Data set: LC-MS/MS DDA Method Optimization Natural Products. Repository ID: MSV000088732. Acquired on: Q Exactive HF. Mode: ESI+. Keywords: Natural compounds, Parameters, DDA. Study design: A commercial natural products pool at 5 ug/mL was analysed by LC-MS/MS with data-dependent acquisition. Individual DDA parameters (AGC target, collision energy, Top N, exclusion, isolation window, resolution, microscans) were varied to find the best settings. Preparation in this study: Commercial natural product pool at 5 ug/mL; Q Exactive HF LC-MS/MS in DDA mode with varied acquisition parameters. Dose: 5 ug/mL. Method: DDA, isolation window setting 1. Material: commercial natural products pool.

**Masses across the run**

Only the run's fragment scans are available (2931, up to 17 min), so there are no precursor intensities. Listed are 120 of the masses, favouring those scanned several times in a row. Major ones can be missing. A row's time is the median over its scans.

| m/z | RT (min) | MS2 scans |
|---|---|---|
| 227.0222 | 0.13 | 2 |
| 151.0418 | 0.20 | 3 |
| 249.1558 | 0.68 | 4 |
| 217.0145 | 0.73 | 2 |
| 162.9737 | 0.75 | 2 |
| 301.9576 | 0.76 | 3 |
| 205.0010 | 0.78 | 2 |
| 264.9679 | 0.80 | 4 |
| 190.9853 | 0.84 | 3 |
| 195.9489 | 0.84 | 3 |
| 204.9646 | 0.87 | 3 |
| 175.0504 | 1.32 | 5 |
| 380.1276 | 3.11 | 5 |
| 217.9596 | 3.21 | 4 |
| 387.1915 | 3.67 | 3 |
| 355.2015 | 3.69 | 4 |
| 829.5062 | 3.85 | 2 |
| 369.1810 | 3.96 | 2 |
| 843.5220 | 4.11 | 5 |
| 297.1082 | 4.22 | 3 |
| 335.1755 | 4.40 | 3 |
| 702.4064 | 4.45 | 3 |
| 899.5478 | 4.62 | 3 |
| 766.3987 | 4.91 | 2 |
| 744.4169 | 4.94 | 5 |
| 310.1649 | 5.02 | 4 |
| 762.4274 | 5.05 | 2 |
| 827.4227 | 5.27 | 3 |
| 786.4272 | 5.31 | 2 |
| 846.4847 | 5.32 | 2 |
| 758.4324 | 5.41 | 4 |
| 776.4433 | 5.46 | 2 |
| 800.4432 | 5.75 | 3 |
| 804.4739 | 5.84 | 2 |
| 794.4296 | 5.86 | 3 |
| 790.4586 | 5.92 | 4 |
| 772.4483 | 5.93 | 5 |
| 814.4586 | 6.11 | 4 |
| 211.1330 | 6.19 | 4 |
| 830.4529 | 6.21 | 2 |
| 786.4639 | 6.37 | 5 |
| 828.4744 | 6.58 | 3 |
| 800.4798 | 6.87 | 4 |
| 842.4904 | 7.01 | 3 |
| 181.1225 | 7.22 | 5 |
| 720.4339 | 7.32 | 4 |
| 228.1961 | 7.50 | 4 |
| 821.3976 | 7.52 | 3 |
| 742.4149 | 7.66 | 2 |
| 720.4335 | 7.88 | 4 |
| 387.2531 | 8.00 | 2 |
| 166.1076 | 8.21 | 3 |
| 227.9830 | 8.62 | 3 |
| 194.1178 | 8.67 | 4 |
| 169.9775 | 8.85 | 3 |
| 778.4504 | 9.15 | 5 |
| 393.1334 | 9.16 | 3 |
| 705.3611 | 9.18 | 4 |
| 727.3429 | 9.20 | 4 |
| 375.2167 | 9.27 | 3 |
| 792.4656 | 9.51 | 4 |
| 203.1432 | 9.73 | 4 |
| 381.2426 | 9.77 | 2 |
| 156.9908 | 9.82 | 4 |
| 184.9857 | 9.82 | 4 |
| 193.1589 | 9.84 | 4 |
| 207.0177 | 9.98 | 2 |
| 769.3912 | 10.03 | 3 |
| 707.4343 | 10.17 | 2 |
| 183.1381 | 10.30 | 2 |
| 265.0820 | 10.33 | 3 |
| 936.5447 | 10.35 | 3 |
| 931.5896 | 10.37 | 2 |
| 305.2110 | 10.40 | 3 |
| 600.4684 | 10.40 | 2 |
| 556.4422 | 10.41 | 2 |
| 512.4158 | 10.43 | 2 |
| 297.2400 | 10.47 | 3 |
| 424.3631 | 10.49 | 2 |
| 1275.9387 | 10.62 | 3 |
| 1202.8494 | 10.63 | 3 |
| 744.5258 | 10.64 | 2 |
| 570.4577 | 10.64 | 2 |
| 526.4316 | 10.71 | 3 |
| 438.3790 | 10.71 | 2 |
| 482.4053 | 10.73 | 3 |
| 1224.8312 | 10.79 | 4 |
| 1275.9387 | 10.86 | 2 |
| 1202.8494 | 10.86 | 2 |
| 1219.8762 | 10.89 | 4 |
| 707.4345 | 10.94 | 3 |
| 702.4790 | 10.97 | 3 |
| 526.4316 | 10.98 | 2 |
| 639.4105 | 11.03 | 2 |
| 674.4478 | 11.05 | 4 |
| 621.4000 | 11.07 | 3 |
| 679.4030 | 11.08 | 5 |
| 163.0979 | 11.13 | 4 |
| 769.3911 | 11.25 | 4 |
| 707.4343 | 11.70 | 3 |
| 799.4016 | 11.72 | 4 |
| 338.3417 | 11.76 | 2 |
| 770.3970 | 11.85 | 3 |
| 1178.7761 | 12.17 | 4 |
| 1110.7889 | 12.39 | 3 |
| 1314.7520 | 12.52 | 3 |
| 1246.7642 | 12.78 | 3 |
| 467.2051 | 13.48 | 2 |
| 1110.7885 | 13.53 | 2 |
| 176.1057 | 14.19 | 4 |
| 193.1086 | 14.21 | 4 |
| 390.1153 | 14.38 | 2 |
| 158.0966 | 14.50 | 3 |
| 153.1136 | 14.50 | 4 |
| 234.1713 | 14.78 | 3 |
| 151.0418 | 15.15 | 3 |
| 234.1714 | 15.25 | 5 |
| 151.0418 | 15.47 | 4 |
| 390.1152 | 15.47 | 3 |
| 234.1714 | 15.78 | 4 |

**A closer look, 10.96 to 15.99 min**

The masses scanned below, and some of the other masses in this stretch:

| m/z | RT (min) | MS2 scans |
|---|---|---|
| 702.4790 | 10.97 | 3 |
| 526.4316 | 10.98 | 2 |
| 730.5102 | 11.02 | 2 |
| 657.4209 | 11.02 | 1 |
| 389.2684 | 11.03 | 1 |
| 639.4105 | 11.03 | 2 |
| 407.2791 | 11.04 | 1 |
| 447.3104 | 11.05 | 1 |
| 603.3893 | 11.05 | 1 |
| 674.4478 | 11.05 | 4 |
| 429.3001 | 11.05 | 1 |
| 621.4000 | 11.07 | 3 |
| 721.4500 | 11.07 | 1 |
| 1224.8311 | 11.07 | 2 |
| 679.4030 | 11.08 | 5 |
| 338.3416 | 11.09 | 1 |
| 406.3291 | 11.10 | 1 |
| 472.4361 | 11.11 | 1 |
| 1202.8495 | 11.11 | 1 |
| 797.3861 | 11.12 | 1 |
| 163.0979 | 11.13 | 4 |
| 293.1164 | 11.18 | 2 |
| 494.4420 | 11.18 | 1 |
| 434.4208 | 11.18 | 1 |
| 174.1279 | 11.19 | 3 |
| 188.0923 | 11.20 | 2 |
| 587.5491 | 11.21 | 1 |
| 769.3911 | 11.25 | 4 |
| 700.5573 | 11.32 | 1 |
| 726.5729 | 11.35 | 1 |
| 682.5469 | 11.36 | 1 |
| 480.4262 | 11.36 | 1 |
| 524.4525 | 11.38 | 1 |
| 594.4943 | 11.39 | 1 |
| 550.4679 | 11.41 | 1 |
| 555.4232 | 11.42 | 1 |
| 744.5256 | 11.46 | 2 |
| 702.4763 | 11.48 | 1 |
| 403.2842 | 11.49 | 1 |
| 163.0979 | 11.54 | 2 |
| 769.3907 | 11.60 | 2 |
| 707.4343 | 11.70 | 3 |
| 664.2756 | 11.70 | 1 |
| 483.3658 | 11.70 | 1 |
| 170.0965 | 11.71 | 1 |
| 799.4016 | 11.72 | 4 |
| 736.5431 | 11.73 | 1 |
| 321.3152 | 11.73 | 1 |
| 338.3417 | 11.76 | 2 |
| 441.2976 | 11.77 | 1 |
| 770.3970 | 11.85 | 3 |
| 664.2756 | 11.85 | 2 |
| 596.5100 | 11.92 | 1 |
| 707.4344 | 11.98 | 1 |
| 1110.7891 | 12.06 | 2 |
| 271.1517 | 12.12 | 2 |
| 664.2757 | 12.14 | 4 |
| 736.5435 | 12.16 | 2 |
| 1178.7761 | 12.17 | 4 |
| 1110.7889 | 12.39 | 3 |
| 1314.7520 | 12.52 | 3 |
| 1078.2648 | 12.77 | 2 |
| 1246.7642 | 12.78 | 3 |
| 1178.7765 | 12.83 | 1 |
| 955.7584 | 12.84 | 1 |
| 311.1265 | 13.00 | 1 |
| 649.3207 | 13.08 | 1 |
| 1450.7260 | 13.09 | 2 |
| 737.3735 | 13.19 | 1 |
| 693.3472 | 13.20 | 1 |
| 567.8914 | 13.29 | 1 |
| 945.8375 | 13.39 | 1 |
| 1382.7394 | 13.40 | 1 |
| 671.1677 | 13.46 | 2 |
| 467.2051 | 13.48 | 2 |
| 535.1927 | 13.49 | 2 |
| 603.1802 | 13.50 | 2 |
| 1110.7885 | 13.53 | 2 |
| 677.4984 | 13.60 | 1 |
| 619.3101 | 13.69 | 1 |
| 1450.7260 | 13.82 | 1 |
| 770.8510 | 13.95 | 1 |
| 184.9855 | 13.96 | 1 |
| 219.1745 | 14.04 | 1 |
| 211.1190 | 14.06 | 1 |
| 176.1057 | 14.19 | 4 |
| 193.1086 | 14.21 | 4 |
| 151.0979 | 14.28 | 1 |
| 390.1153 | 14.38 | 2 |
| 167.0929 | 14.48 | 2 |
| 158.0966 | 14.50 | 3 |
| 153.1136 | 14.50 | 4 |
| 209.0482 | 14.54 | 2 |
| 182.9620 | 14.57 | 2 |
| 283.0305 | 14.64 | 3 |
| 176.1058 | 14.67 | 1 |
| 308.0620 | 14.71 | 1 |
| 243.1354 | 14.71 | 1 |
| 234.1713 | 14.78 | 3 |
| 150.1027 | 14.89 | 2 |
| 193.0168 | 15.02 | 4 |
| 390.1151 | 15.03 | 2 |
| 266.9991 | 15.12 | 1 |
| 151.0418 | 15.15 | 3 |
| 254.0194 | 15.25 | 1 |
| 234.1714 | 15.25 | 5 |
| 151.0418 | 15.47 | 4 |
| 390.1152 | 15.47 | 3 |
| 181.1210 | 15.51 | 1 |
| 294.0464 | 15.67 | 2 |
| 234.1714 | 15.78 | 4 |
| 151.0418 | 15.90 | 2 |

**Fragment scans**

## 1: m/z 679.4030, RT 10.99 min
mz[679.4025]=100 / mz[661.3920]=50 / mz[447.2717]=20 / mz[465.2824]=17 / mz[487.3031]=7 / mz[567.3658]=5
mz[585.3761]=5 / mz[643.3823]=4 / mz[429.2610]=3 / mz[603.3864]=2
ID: [M+Na]+ of C35H60O11; a weak lead is Monensin B, COC(C(C)C(=O)O)C(C)C1OC2(CCC(C)(C3CCC(C)(C4OC(C5OC(O)(CO)C(C)CC5C)CC4C)O3)O2)CC(O)C1C or something close to it.
Peak assignments: 429.2610: C24H38NaO5+; 447.2717: C24H40NaO6+; 465.2824: C24H42NaO7+; 487.3031: C27H44NaO6+; 585.3761: C33H54NaO7+ (loss of C2H6O4); 603.3864: C33H56NaO8+ (loss of C2H4O3); 661.3920: C35H58NaO10+ (loss of H2O); 679.4025: C35H60NaO11+ precursor
Chance of each structure for C35H60O11 [M+Na]+: Monensin B, COC(C(C)C(=O)O)C(C)C1OC2(CCC(C)(C3CCC(C)(C4OC(C5OC(O)(CO)C(C)CC5C)CC4C)O3)O2)CC(O)C1C: 0.43; not listed: 0.57

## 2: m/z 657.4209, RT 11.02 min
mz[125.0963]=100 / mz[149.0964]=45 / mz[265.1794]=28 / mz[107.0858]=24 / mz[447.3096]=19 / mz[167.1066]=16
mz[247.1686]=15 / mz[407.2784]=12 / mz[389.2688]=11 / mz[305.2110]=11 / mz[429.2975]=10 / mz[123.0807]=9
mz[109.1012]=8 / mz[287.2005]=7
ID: Comes out with scan 1, and together they fit one molecule, C35H60O11, as [M+Na]+ there and [M+H]+ here. [M+H]+ of C35H60O11; a weak lead is Monensin B, COC(C(C)C(=O)O)C(C)C1OC2(CCC(C)(C3CCC(C)(C4OC(C5OC(O)(CO)C(C)CC5C)CC4C)O3)O2)CC(O)C1C or something close to it. Class: Fatty Acyls.
Peak assignments: 107.0858: C8H11+; 109.1012: C8H13+; 123.0807: C8H11O+; 125.0963: C8H13O+; 149.0964: C10H13O+; 167.1066: C10H15O2+; 265.1794: C16H25O3+; 287.2005: C19H27O2+; 305.2110: C19H29O3+; 389.2688: C24H37O4+
Chance of each structure for C35H60O11 [M+H]+: Monensin B, COC(C(C)C(=O)O)C(C)C1OC2(CCC(C)(C3CCC(C)(C4OC(C5OC(O)(CO)C(C)CC5C)CC4C)O3)O2)CC(O)C1C: 0.28; CCC1(C2OC(C3OC(O)(CO)C(C)CC3C)CC2C)CCC(C2(C)CCC3(CC(O)C(C)C(C(C)C(O)C(C)C(=O)O)O3)O2)O1: 0.03; not listed: 0.69

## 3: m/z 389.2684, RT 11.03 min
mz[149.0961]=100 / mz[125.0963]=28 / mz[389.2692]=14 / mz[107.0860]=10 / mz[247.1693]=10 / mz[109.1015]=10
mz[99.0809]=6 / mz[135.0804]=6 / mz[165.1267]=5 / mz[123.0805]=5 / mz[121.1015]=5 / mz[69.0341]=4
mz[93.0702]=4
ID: Ion formula probably C24H37O4+. May be an in-source fragment.
Peak assignments: 69.0341: C4H5O+; 93.0702: C7H9+; 99.0809: C6H11O+; 107.0860: C8H11+; 109.1015: C8H13+; 121.1015: C9H13+; 123.0805: C8H11O+; 125.0963: C8H13O+; 135.0804: C9H11O+; 149.0961: C10H13O+; 165.1267: C11H17O+; 247.1693: C16H23O2+; 389.2692: C24H37O4+ precursor

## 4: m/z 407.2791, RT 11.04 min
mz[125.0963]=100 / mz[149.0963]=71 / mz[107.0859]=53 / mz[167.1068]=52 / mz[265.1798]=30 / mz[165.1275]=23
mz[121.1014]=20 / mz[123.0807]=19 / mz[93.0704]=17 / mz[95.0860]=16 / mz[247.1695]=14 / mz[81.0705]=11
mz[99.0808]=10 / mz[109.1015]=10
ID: Ion formula C24H39O5+; adduct and structure open. May be an in-source fragment.
Peak assignments: 81.0705: C6H9+; 93.0704: C7H9+; 95.0860: C7H11+; 99.0808: C6H11O+; 107.0859: C8H11+; 109.1015: C8H13+; 121.1014: C9H13+; 123.0807: C8H11O+; 125.0963: C8H13O+; 149.0963: C10H13O+; 165.1275: C11H17O+; 167.1068: C10H15O2+; 247.1695: C16H23O2+; 265.1798: C16H25O3+

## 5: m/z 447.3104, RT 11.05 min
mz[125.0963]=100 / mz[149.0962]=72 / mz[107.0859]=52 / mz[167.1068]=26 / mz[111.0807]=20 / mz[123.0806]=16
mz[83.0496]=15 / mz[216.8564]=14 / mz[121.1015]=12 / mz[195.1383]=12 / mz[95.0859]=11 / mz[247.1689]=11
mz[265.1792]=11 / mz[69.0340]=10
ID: Ion formula probably C27H43O5+. May be an in-source fragment.
Peak assignments: 69.0340: C4H5O+; 83.0496: C5H7O+; 95.0859: C7H11+; 107.0859: C8H11+; 111.0807: C7H11O+; 121.1015: C9H13+; 123.0806: C8H11O+; 125.0963: C8H13O+; 149.0962: C10H13O+; 167.1068: C10H15O2+; 195.1383: C12H19O2+; 247.1689: C16H23O2+; 265.1792: C16H25O3+

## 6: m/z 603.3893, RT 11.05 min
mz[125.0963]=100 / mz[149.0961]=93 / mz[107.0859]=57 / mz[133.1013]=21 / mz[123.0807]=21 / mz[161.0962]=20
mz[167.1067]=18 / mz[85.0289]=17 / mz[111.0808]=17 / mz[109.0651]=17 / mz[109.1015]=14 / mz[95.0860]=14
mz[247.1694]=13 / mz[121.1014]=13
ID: Ion formula probably C35H55O8+.
Peak assignments: 85.0289: C4H5O2+; 95.0860: C7H11+; 107.0859: C8H11+; 109.0651: C7H9O+; 109.1015: C8H13+; 111.0808: C7H11O+; 121.1014: C9H13+; 123.0807: C8H11O+; 125.0963: C8H13O+; 133.1013: C10H13+; 149.0961: C10H13O+; 161.0962: C11H13O+; 167.1067: C10H15O2+; 247.1694: C16H23O2+

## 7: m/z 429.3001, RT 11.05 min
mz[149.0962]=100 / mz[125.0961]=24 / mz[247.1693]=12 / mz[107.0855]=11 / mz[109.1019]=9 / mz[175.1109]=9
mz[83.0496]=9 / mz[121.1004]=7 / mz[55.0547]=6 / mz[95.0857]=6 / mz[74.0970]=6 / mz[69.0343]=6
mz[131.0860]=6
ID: Ion formula C27H41O4+; adduct and structure open. May be an in-source fragment.
Peak assignments: 55.0547: C4H7+; 69.0343: C4H5O+; 83.0496: C5H7O+; 95.0857: C7H11+; 107.0855: C8H11+; 109.1019: C8H13+; 121.1004: C9H13+; 125.0961: C8H13O+; 131.0860: C10H11+; 149.0962: C10H13O+; 247.1693: C16H23O2+

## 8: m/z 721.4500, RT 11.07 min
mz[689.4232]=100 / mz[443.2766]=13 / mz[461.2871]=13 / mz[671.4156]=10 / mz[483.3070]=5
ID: Likely formula C38H66O11 ([M+Na]+, ion C38H66NaO11+). A better scan would help confirm this.
Peak assignments: 443.2766: C25H40NaO5+; 461.2871: C25H42NaO6+; 689.4232: C37H62NaO10+ (loss of CH4O)

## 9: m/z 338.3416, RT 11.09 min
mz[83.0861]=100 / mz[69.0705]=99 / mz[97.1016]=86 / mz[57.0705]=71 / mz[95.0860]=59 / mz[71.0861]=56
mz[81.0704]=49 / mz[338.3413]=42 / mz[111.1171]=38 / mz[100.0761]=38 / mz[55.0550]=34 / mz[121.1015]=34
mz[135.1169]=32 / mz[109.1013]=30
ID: Likely formula C22H43NO ([M+H]+, ion C22H44NO+). Class: Fatty Acyls.
Peak assignments: 55.0550: C4H7+; 57.0705: C4H9+; 69.0705: C5H9+; 71.0861: C5H11+; 81.0704: C6H9+; 83.0861: C6H11+; 95.0860: C7H11+; 97.1016: C7H13+; 100.0761: C5H10NO+; 109.1013: C8H13+; 111.1171: C8H15+; 121.1015: C9H13+; 135.1169: C10H15+; 338.3413: C22H44NO+ precursor

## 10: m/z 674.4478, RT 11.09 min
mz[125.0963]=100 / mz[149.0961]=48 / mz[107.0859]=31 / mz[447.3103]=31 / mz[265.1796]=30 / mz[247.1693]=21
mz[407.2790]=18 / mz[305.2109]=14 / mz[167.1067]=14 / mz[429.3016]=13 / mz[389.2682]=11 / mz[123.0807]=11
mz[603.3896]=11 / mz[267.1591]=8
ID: Appears at about the same time as scan 1, and together they fit one molecule, C35H60O11, as [M+Na]+ there and [M+NH4]+ here. [M+NH4]+ of C35H60O11; a weak lead is Monensin B, COC(C(C)C(=O)O)C(C)C1OC2(CCC(C)(C3CCC(C)(C4OC(C5OC(O)(CO)C(C)CC5C)CC4C)O3)O2)CC(O)C1C or something close to it. Class: Fatty Acyls.
Peak assignments: 107.0859: C8H11+; 123.0807: C8H11O+; 125.0963: C8H13O+; 149.0961: C10H13O+; 167.1067: C10H15O2+; 247.1693: C16H23O2+; 265.1796: C16H25O3+; 267.1591: C15H23O4+; 305.2109: C19H29O3+; 407.2790: C24H39O5+; 603.3896: C35H55O8+
Chance of each structure for C35H60O11 [M+NH4]+: Monensin B, COC(C(C)C(=O)O)C(C)C1OC2(CCC(C)(C3CCC(C)(C4OC(C5OC(O)(CO)C(C)CC5C)CC4C)O3)O2)CC(O)C1C: 0.42; CCC1(C2OC(C3OC(O)(CO)C(C)CC3C)CC2C)CCC(C2(C)CCC3(CC(O)C(C)C(C(C)C(O)C(C)C(=O)O)O3)O2)O1: 0.05; not listed: 0.53

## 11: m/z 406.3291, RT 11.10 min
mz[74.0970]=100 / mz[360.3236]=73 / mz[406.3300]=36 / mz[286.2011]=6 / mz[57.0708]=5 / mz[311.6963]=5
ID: Ion formula probably C23H45NNaO3+. A better scan would help confirm this.
Peak assignments: 57.0708: C4H9+; 74.0970: C4H12N+; 360.3236: C22H43NNaO+ (loss of CH2O2); 406.3300: C23H45NNaO3+ precursor
Chance of each structure for C23H45NO3 [M+Na]+: Serinolamide A, CCCCCCCCCCCCCC=CCCC(=O)N(C)C(CO)COC: 0.21; not listed: 0.79

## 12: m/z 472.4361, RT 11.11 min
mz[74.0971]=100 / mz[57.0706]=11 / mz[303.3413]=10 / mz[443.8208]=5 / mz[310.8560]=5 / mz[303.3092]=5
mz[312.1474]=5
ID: Ion formula probably C28H58NO4+.
Peak assignments: 57.0706: C4H9+; 74.0971: C4H12N+

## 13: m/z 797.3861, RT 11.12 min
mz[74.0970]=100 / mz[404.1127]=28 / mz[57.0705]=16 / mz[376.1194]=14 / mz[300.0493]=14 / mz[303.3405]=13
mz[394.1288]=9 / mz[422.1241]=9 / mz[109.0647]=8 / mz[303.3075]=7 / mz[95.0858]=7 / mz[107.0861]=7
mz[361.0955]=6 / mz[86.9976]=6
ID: Ion formula probably C42H57N2O13+. A better scan would help confirm this.
Peak assignments: 57.0705: C4H9+; 74.0970: C4H12N+; 95.0858: C7H11+; 107.0861: C8H11+; 109.0647: C7H9O+; 376.1194: C22H18NO5+; 394.1288: C22H20NO6+; 404.1127: C23H18NO6+; 422.1241: C23H20NO7+

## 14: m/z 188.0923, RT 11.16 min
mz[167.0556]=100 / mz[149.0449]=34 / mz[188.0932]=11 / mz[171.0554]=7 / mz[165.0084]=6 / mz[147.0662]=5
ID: Reads as siloxane background ion.

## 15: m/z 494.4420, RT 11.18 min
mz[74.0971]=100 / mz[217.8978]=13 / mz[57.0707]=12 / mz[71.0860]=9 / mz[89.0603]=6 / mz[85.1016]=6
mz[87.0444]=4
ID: Ion formula probably C27H60NO6+. A better scan would help confirm this.
Peak assignments: 57.0707: C4H9+; 71.0860: C5H11+; 85.1016: C6H13+; 87.0444: C4H7O2+

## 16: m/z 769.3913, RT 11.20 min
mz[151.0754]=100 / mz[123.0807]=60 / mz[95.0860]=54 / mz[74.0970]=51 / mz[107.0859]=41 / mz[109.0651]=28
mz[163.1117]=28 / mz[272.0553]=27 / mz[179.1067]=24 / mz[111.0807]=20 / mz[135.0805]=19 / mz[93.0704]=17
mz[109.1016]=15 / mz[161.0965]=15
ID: Likely formula C41H56N2O12 ([M+H]+, ion C41H57N2O12+).
Peak assignments: 74.0970: C4H12N+; 93.0704: C7H9+; 95.0860: C7H11+; 107.0859: C8H11+; 109.0651: C7H9O+; 109.1016: C8H13+; 111.0807: C7H11O+; 123.0807: C8H11O+; 135.0805: C9H11O+; 151.0754: C9H11O2+; 161.0965: C11H13O+; 163.1117: C11H15O+; 179.1067: C11H15O2+; 272.0553: C14H10NO5+
Chance of each structure for C41H56N2O12 [M+H]+: CCN(CC)C(=O)COc1cc2c(O)c3c(O)c(C)c4c(c13)C(=O)C(C)(OC=CC(OC)C(C)C(O)C(C)C(O)C(C)C(O)C(C)C=CC=C(C)C(=O)N2)O4: 0.29; CCCNCc1c2c(O)c3c(O)c(C)c4c(c3c1O)C(=O)C(C)(OC=CC(OC)C(C)C(OC(C)=O)C(C)C(O)C(C)C(O)C(C)C=CC=C(C)C(=O)N2)O4: 0.07; not listed: 0.64

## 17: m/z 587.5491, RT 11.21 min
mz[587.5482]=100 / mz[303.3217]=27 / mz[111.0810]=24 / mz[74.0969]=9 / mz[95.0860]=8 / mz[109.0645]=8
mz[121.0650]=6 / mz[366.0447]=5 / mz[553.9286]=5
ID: By mass alone: 121.0650 C8H9O+, 111.0810 C7H11O+, 95.0860 C7H11+, 74.0969 C4H12N+.

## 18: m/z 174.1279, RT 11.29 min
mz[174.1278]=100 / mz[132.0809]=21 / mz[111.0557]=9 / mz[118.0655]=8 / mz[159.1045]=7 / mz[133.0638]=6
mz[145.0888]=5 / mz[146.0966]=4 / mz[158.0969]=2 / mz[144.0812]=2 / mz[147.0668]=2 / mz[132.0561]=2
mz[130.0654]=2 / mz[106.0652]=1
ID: [M+H]+ of C12H15N, probably 2,2,4-Trimethyl-1,2-dihydroquinoline, CC1=CC(C)(C)Nc2ccccc21. Class: Quinolines and derivatives.
Peak assignments: 106.0652: C7H8N+ (loss of C5H8); 118.0655: C8H8N+ (loss of C4H8); 130.0654: C9H8N+ (loss of C3H8); 132.0809: C9H10N+ (loss of C3H6); 144.0812: C10H10N+ (loss of C2H6); 145.0888: C10H11N+•; 146.0966: C10H12N+ (loss of C2H4); 158.0969: C11H12N+ (loss of CH4); 159.1045: C11H13N+•; 174.1278: C12H16N+ precursor
Chance of each structure for C12H15N [M+H]+: 2,2,4-Trimethyl-1,2-dihydroquinoline, CC1=CC(C)(C)Nc2ccccc21: 0.84; not listed: 0.16

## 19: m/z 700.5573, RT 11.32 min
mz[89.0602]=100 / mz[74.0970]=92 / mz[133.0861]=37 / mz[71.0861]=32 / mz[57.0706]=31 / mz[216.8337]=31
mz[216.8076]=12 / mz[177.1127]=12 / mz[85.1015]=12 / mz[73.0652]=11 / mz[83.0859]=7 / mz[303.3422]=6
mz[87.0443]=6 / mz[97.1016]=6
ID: Ion formula C36H78NO11+; adduct and structure open.
Peak assignments: 57.0706: C4H9+; 71.0861: C5H11+; 73.0652: C4H9O+; 83.0859: C6H11+; 85.1015: C6H13+; 87.0443: C4H7O2+; 89.0602: C4H9O2+; 97.1016: C7H13+; 133.0861: C6H13O3+; 177.1127: C8H17O4+

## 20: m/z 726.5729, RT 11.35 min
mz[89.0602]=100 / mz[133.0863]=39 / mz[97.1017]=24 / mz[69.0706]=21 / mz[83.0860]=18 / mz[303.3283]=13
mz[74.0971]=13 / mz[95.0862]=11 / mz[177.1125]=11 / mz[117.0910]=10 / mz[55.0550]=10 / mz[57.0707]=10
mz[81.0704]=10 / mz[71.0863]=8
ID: [M+NH4]+ of C38H76O11; a weak lead is CCCCCCCCC=CCCCCCCCCOCCOCCOCCOCCOCCOCCOCCOCCOCCOCCO or something close to it.
Peak assignments: 55.0550: C4H7+; 57.0707: C4H9+; 69.0706: C5H9+; 71.0863: C5H11+; 81.0704: C6H9+; 83.0860: C6H11+; 95.0862: C7H11+; 97.1017: C7H13+; 117.0910: C6H13O2+

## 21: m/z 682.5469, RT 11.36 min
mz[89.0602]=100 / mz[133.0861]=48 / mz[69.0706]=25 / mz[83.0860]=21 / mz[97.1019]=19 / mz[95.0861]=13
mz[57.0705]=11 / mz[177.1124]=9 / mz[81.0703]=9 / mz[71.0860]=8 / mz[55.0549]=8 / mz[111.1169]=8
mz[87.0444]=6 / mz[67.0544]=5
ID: Likely formula C36H72O10 ([M+NH4]+, ion C36H76NO10+).
Peak assignments: 55.0549: C4H7+; 57.0705: C4H9+; 67.0544: C5H7+; 69.0706: C5H9+; 71.0860: C5H11+; 81.0703: C6H9+; 83.0860: C6H11+; 87.0444: C4H7O2+; 95.0861: C7H11+; 97.1019: C7H13+; 111.1169: C8H15+
Chance of each structure for C36H72O10 [M+NH4]+: CCCCCCCCC=CCCCCCCCCOCCOCCOCCOCCOCCOCCOCCOCCOCCO: 0.49; not listed: 0.51

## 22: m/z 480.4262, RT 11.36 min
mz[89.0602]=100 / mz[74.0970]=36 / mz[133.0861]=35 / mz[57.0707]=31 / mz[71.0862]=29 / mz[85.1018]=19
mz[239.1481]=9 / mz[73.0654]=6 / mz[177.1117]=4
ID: Ion formula C26H58NO6+; adduct and structure open.
Peak assignments: 57.0707: C4H9+; 71.0862: C5H11+; 73.0654: C4H9O+; 85.1018: C6H13+

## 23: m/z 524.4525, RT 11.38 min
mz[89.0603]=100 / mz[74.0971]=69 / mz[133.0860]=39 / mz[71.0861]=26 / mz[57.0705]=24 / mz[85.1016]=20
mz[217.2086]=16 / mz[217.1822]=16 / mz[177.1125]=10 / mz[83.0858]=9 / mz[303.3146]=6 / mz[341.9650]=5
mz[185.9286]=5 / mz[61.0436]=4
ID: Ion formula C28H62NO7+; adduct and structure open. Class: Organooxygen compounds.
Peak assignments: 57.0705: C4H9+; 71.0861: C5H11+; 83.0858: C6H11+; 85.1016: C6H13+; 217.1822: C15H23N+•

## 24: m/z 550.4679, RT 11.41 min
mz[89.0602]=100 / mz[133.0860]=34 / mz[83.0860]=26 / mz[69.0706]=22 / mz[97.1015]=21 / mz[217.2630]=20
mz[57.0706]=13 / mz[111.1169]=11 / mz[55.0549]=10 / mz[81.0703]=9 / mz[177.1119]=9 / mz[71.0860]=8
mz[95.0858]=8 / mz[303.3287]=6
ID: [M+NH4]+ of C30H60O7; a weak lead is CCCCCCCCC=CCCCCCCCCOCCOCCOCCOCCOCCOCCO or something close to it.
Peak assignments: 55.0549: C4H7+; 57.0706: C4H9+; 69.0706: C5H9+; 71.0860: C5H11+; 81.0703: C6H9+; 83.0860: C6H11+; 95.0858: C7H11+; 97.1015: C7H13+; 111.1169: C8H15+

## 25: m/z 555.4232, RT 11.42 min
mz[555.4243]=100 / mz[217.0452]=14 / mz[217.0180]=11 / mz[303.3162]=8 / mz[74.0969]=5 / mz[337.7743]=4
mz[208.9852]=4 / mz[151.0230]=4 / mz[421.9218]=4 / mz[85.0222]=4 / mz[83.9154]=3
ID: Appears at about the same time as scan 24, and the two masses fit one molecule, C30H60O7, as [M+NH4]+ there and [M+Na]+ here. That would make the ion C30H60NaO7+.

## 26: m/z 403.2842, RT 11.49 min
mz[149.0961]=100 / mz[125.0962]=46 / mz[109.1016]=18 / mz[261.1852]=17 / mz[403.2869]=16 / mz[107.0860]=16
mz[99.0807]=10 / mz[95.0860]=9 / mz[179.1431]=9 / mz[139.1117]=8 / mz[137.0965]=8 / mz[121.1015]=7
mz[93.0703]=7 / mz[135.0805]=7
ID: Ion formula C25H39O4+; adduct and structure open.
Peak assignments: 93.0703: C7H9+; 95.0860: C7H11+; 99.0807: C6H11O+; 107.0860: C8H11+; 109.1016: C8H13+; 121.1015: C9H13+; 125.0962: C8H13O+; 135.0805: C9H11O+; 137.0965: C9H13O+; 139.1117: C9H15O+; 149.0961: C10H13O+; 179.1431: C12H19O+; 261.1852: C17H25O2+; 403.2869: C25H39O4+ precursor

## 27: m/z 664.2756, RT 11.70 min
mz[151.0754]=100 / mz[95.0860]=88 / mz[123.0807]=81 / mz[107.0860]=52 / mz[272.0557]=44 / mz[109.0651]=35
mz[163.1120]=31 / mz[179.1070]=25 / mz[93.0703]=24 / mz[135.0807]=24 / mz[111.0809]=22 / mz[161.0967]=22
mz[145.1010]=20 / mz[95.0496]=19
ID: Ion formula C36H42NO11+; adduct and structure open.
Peak assignments: 93.0703: C7H9+; 95.0496: C6H7O+; 95.0860: C7H11+; 107.0860: C8H11+; 109.0651: C7H9O+; 111.0809: C7H11O+; 123.0807: C8H11O+; 135.0807: C9H11O+; 145.1010: C11H13+; 151.0754: C9H11O2+; 161.0967: C11H13O+; 163.1120: C11H15O+; 179.1070: C11H15O2+; 272.0557: C14H10NO5+

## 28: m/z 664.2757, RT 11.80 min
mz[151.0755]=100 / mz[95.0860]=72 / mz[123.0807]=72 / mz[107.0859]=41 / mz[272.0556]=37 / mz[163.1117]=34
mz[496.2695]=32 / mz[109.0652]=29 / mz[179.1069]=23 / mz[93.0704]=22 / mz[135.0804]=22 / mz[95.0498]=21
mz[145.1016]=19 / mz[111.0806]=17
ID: Ion formula C36H42NO11+; adduct and structure open.
Peak assignments: 93.0704: C7H9+; 95.0498: C6H7O+; 95.0860: C7H11+; 107.0859: C8H11+; 109.0652: C7H9O+; 111.0806: C7H11O+; 123.0807: C8H11O+; 135.0804: C9H11O+; 145.1016: C11H13+; 151.0755: C9H11O2+; 163.1117: C11H15O+; 179.1069: C11H15O2+; 272.0556: C14H10NO5+; 496.2695: C29H38NO6+

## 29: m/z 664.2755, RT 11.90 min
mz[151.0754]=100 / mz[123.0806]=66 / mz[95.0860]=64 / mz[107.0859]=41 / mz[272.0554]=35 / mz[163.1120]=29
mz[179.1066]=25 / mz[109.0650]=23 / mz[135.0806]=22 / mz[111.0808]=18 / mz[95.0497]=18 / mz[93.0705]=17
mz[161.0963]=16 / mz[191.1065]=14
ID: Ion formula C36H42NO11+; adduct and structure open.
Peak assignments: 93.0705: C7H9+; 95.0497: C6H7O+; 95.0860: C7H11+; 107.0859: C8H11+; 109.0650: C7H9O+; 111.0808: C7H11O+; 123.0806: C8H11O+; 135.0806: C9H11O+; 151.0754: C9H11O2+; 161.0963: C11H13O+; 163.1120: C11H15O+; 179.1066: C11H15O2+; 191.1065: C12H15O2+; 272.0554: C14H10NO5+

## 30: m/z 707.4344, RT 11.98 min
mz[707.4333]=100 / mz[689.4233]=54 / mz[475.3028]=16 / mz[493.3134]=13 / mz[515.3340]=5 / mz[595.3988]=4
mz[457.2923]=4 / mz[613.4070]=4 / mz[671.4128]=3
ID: Likely formula C37H64O11 ([M+Na]+, ion C37H64NaO11+).
Peak assignments: 457.2923: C26H42NaO5+; 475.3028: C26H44NaO6+; 493.3134: C26H46NaO7+; 515.3340: C29H48NaO6+; 613.4070: C35H58NaO7+ (loss of C2H6O4); 689.4233: C37H62NaO10+ (loss of H2O); 707.4333: C37H64NaO11+ precursor
Chance of each structure for C37H64O11 [M+Na]+: CCC1(C2CCC(CC)(C3OC(C4OC(O)(CO)C(C)CC4C)CC3C)O2)CCC2(CC(O)C(C)C(C(C)C(OC)C(C)C(=O)O)O2)O1: 0.13; CCC(C(=O)O)C(OC)C(C)C1OC2(CCC(C)(C3CCC(CC)(C4OC(C5OC(O)(CO)C(C)CC5C)CC4C)O3)O2)CC(O)C1C: 0.08; CCC1(C2OC(C3OC(O)(CO)C(C)CC3C)CC2C)CCC(C2(C)CCC3(CC(OC)C(C)C(C(C)C(OC)C(C)C(=O)O)O3)O2)O1: 0.04; not listed: 0.75

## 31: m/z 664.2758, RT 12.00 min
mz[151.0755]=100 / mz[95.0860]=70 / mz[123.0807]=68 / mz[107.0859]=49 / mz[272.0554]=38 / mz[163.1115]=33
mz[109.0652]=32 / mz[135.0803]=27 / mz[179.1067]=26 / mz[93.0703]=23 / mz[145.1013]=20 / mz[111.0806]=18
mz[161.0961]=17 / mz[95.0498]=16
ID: Ion formula C36H42NO11+; adduct and structure open.
Peak assignments: 93.0703: C7H9+; 95.0498: C6H7O+; 95.0860: C7H11+; 107.0859: C8H11+; 109.0652: C7H9O+; 111.0806: C7H11O+; 123.0807: C8H11O+; 135.0803: C9H11O+; 145.1013: C11H13+; 151.0755: C9H11O2+; 161.0961: C11H13O+; 163.1115: C11H15O+; 179.1067: C11H15O2+; 272.0554: C14H10NO5+

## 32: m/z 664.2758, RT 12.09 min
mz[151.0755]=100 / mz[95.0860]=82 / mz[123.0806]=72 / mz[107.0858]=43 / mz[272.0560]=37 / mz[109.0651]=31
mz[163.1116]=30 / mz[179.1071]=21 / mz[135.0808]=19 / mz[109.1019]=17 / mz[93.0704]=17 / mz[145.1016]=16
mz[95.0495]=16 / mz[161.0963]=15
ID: Ion formula C36H42NO11+; adduct and structure open.
Peak assignments: 93.0704: C7H9+; 95.0495: C6H7O+; 95.0860: C7H11+; 107.0858: C8H11+; 109.0651: C7H9O+; 109.1019: C8H13+; 123.0806: C8H11O+; 135.0808: C9H11O+; 145.1016: C11H13+; 151.0755: C9H11O2+; 161.0963: C11H13O+; 163.1116: C11H15O+; 179.1071: C11H15O2+; 272.0560: C14H10NO5+

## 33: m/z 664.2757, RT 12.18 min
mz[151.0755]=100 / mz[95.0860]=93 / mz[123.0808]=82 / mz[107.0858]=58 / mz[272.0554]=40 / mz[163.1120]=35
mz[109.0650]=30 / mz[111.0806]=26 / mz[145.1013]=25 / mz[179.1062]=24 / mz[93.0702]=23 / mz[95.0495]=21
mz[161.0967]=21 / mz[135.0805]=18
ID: Ion formula C36H42NO11+; adduct and structure open.
Peak assignments: 93.0702: C7H9+; 95.0495: C6H7O+; 95.0860: C7H11+; 107.0858: C8H11+; 109.0650: C7H9O+; 111.0806: C7H11O+; 123.0808: C8H11O+; 135.0805: C9H11O+; 145.1013: C11H13+; 151.0755: C9H11O2+; 161.0967: C11H13O+; 163.1120: C11H15O+; 179.1062: C11H15O2+; 272.0554: C14H10NO5+

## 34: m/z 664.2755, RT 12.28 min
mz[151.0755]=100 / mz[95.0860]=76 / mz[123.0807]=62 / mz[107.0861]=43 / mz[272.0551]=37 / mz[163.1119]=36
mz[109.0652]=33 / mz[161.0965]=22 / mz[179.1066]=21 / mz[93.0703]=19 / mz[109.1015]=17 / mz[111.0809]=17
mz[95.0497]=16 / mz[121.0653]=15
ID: Ion formula C36H42NO11+; adduct and structure open.
Peak assignments: 93.0703: C7H9+; 95.0497: C6H7O+; 95.0860: C7H11+; 107.0861: C8H11+; 109.0652: C7H9O+; 109.1015: C8H13+; 111.0809: C7H11O+; 121.0653: C8H9O+; 123.0807: C8H11O+; 151.0755: C9H11O2+; 161.0965: C11H13O+; 163.1119: C11H15O+; 179.1066: C11H15O2+; 272.0551: C14H10NO5+

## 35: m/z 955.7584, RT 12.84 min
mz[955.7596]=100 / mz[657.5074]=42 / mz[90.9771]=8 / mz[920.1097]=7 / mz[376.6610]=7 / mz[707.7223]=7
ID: Ion formula probably C57H104NaO9+.
Peak assignments: 657.5074: C39H70NaO6+; 955.7596: C57H104NaO9+ precursor

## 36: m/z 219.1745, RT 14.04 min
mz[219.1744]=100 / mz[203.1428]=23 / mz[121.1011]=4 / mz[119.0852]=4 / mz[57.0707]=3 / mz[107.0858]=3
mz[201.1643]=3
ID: Ion formula C15H23O+; adduct and structure open.
Peak assignments: 57.0707: C4H9+; 107.0858: C8H11+; 119.0852: C9H11+; 121.1011: C9H13+ (loss of C6H10O); 201.1643: C15H21+ (loss of H2O); 203.1428: C14H19O+ (loss of CH4); 219.1744: C15H23O+ precursor

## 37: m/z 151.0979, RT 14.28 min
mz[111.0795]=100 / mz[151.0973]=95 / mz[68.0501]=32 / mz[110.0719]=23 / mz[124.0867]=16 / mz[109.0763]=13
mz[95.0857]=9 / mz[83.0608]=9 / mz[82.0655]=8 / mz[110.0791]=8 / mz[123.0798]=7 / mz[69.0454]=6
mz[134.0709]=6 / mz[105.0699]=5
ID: Ion formula C7H11N4+; adduct and structure open.
Peak assignments: 68.0501: C4H6N+ (loss of C3H5N3); 69.0454: C3H5N2+ (loss of C4H6N2); 82.0655: C5H8N+ (loss of C2H3N3); 83.0608: C4H7N2+ (loss of C3H4N2); 109.0763: C6H9N2+ (loss of CH2N2); 110.0719: C5H8N3+ (loss of C2H3N); 124.0867: C6H10N3+ (loss of HCN); 134.0709: C7H8N3+ (loss of NH3); 151.0973: C7H11N4+ precursor

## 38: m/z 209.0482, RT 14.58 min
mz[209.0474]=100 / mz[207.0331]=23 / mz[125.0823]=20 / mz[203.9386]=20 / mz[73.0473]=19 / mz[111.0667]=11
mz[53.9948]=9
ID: Reads as metal adduct ion. A better scan would help confirm this.

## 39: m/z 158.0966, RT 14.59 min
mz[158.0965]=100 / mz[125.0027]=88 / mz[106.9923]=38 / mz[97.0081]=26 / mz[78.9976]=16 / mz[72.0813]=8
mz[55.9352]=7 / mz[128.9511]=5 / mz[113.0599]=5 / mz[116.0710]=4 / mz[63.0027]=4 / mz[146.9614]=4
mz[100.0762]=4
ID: Ion formula C11H12N+; adduct and structure open. A better scan would help confirm this. Some main peaks are unassigned, so the spectrum may be mixed.

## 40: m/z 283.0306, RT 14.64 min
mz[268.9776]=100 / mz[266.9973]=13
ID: Reads as inorganic or metal-containing ion.

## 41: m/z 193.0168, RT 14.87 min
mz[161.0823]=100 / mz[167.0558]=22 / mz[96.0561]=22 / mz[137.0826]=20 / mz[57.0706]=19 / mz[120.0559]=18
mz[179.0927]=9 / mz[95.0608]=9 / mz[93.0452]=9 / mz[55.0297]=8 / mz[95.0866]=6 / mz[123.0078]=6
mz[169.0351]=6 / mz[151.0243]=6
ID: By mass alone: 93.0452 C5H5N2+.

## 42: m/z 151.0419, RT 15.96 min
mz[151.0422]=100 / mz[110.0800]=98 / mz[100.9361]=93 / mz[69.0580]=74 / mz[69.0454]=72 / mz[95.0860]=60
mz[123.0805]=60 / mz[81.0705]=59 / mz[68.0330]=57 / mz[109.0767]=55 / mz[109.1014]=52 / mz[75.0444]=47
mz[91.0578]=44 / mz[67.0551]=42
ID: By mass alone: 75.0444 C3H7O2+.

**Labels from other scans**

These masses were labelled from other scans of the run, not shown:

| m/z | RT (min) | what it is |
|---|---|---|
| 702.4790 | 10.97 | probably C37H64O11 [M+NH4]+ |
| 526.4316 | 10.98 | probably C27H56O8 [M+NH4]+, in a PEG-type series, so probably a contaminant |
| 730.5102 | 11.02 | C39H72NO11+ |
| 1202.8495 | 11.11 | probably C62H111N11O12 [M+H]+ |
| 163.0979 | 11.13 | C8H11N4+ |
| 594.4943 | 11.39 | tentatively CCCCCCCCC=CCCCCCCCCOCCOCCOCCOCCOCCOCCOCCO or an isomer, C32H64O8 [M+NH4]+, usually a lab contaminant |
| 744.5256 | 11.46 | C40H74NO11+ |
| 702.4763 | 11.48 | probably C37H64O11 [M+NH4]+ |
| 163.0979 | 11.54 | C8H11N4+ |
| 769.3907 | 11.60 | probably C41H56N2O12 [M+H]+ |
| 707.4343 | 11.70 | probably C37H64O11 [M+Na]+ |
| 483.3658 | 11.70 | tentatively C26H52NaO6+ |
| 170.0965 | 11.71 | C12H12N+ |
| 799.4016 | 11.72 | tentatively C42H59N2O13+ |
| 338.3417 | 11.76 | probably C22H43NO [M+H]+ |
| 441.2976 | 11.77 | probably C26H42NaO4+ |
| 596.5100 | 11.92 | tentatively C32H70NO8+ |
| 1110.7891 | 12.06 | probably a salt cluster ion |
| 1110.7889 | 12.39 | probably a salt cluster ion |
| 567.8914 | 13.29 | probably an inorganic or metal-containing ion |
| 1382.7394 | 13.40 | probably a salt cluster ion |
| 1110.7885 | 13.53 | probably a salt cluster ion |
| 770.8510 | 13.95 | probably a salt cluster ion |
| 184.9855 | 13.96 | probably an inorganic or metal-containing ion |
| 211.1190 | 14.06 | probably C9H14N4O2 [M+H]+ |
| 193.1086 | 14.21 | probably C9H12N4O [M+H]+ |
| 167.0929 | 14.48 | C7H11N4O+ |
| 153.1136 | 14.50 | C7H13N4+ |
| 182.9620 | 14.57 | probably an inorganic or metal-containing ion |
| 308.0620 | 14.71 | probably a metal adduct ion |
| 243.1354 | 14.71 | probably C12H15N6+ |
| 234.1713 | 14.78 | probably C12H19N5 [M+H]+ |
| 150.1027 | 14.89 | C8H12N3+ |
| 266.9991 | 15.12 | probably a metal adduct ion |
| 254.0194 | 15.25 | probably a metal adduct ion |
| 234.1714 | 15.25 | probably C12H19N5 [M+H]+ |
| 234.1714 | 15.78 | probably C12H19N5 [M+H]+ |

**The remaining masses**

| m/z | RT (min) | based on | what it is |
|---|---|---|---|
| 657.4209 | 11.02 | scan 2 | tentatively Monensin B or an isomer, C35H60O11 [M+H]+ |
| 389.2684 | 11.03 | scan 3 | tentatively C24H37O4+ |
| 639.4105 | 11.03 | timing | probably [M+H-H2O]+ of the molecule that gives 657.4209 (tentatively Monensin B or an isomer) |
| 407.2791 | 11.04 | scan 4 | C24H39O5+ |
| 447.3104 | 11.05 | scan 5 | tentatively C27H43O5+ |
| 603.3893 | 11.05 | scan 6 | tentatively C35H55O8+ |
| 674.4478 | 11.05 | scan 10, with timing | probably [M+NH4]+ of the molecule that gives 657.4209 (tentatively Monensin B or an isomer) |
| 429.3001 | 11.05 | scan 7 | C27H41O4+ |
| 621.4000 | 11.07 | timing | probably [M+H-2H2O]+ of the molecule that gives 657.4209 (tentatively Monensin B or an isomer) |
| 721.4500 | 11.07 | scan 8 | probably C38H66O11 [M+Na]+ |
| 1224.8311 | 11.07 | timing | probably [M+Na]+ of the molecule that gives 1202.8495 (C62H111N11O12) |
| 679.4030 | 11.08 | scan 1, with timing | probably [M+Na]+ of the molecule that gives 657.4209 (tentatively Monensin B or an isomer) |
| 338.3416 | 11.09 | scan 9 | probably C22H43NO [M+H]+ |
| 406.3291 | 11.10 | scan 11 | tentatively C23H45NNaO3+ |
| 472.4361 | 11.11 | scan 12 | tentatively C28H58NO4+ |
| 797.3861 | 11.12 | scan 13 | tentatively C42H57N2O13+ |
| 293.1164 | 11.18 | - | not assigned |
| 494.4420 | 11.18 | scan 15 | tentatively C27H60NO6+ |
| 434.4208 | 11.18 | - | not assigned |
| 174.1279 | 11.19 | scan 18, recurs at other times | likely 2,2,4-Trimethyl-1,2-dihydroquinoline, C12H15N [M+H]+, usually a lab contaminant (perhaps background, or a peak's tail) |
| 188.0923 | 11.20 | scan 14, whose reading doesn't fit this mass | not assigned |
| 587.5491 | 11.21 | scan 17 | not assigned |
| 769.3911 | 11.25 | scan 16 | probably C41H56N2O12 [M+H]+ |
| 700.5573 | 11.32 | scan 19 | C36H78NO11+, in a PEG-type series, so probably a contaminant |
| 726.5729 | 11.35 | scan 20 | tentatively CCCCCCCCC=CCCCCCCCCOCCOCCOCCOCCOCCOCCOCCOCCOCCOCCO or an isomer, C38H76O11 [M+NH4]+, usually a lab contaminant |
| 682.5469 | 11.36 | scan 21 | probably C36H72O10 [M+NH4]+ |
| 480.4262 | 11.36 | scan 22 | C26H58NO6+, in a PEG-type series, so probably a contaminant |
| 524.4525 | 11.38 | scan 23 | C28H62NO7+, in a PEG-type series, so probably a contaminant |
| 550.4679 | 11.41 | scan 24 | tentatively CCCCCCCCC=CCCCCCCCCOCCOCCOCCOCCOCCOCCO or an isomer, C30H60O7 [M+NH4]+, usually a lab contaminant |
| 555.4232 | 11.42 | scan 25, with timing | probably [M+Na]+ of the molecule that gives 550.4679 (tentatively CCCCCCCCC=CCCCCCCCCOCCOCCOCCOCCOCCOCCO or an isomer), usually a lab contaminant |
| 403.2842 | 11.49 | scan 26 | C25H39O4+ |
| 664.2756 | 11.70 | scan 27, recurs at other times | C36H42NO11+ (perhaps background, or a peak's tail) |
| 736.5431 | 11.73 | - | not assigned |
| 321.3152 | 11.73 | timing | probably [M+H-NH3]+ of the molecule that gives 338.3417 (C22H43NO) |
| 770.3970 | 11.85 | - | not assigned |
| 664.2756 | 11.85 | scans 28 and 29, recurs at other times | C36H42NO11+ (perhaps background, or a peak's tail) |
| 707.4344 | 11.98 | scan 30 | probably C37H64O11 [M+Na]+ |
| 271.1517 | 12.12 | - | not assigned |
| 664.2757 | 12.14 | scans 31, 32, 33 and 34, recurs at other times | C36H42NO11+ (perhaps background, or a peak's tail) |
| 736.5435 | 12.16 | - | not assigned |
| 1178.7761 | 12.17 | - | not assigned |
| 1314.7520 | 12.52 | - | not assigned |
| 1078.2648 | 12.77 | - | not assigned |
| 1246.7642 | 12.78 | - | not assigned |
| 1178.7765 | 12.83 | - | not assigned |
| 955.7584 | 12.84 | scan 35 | tentatively C57H104NaO9+ |
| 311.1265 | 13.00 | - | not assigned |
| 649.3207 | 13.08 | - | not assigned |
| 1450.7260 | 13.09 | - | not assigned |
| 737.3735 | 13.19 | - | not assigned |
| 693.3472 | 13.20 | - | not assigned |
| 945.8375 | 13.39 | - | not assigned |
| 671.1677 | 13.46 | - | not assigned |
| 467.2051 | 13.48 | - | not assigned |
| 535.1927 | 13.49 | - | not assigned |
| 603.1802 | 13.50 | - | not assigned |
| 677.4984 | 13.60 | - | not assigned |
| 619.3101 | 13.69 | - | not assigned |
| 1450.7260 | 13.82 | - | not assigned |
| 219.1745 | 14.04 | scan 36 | C15H23O+ |
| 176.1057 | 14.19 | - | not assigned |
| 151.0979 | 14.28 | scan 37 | C7H11N4+ |
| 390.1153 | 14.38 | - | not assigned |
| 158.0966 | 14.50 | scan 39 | probably C11H12N+ (the spectrum may be mixed) |
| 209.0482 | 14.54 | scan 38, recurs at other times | probably a metal adduct ion (perhaps background, or a peak's tail) |
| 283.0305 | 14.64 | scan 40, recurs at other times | probably an inorganic or metal-containing ion (perhaps background, or a peak's tail) |
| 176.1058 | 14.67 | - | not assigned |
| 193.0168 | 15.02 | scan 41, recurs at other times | not assigned (perhaps background, or a peak's tail) |
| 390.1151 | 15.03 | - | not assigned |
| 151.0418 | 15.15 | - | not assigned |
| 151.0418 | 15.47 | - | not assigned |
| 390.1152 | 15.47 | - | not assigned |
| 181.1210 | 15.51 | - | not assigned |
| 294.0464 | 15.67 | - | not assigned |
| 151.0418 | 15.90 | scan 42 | not assigned |

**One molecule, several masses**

- At 11.02 min, 5 masses probably come from one molecule, tentatively Monensin B or an isomer (C35H60O11): 657.4209 [M+H]+, 679.4030 [M+Na]+, 674.4478 [M+NH4]+, 639.4105 [M+H-H2O]+ and 621.4000 [M+H-2H2O]+.
- At 11.11 min, 2 masses probably come from one molecule, C62H111N11O12: 1202.8495 [M+H]+ and 1224.8311 [M+Na]+.
- At 11.41 min, 2 masses probably come from one molecule, tentatively CCCCCCCCC=CCCCCCCCCOCCOCCOCCOCCOCCOCCO or an isomer (C30H60O7), usually a lab contaminant: 550.4679 [M+NH4]+ and 555.4232 [M+Na]+.
- At 11.76 min, 2 masses probably come from one molecule, C22H43NO: 338.3417 [M+H]+ and 321.3152 [M+H-NH3]+.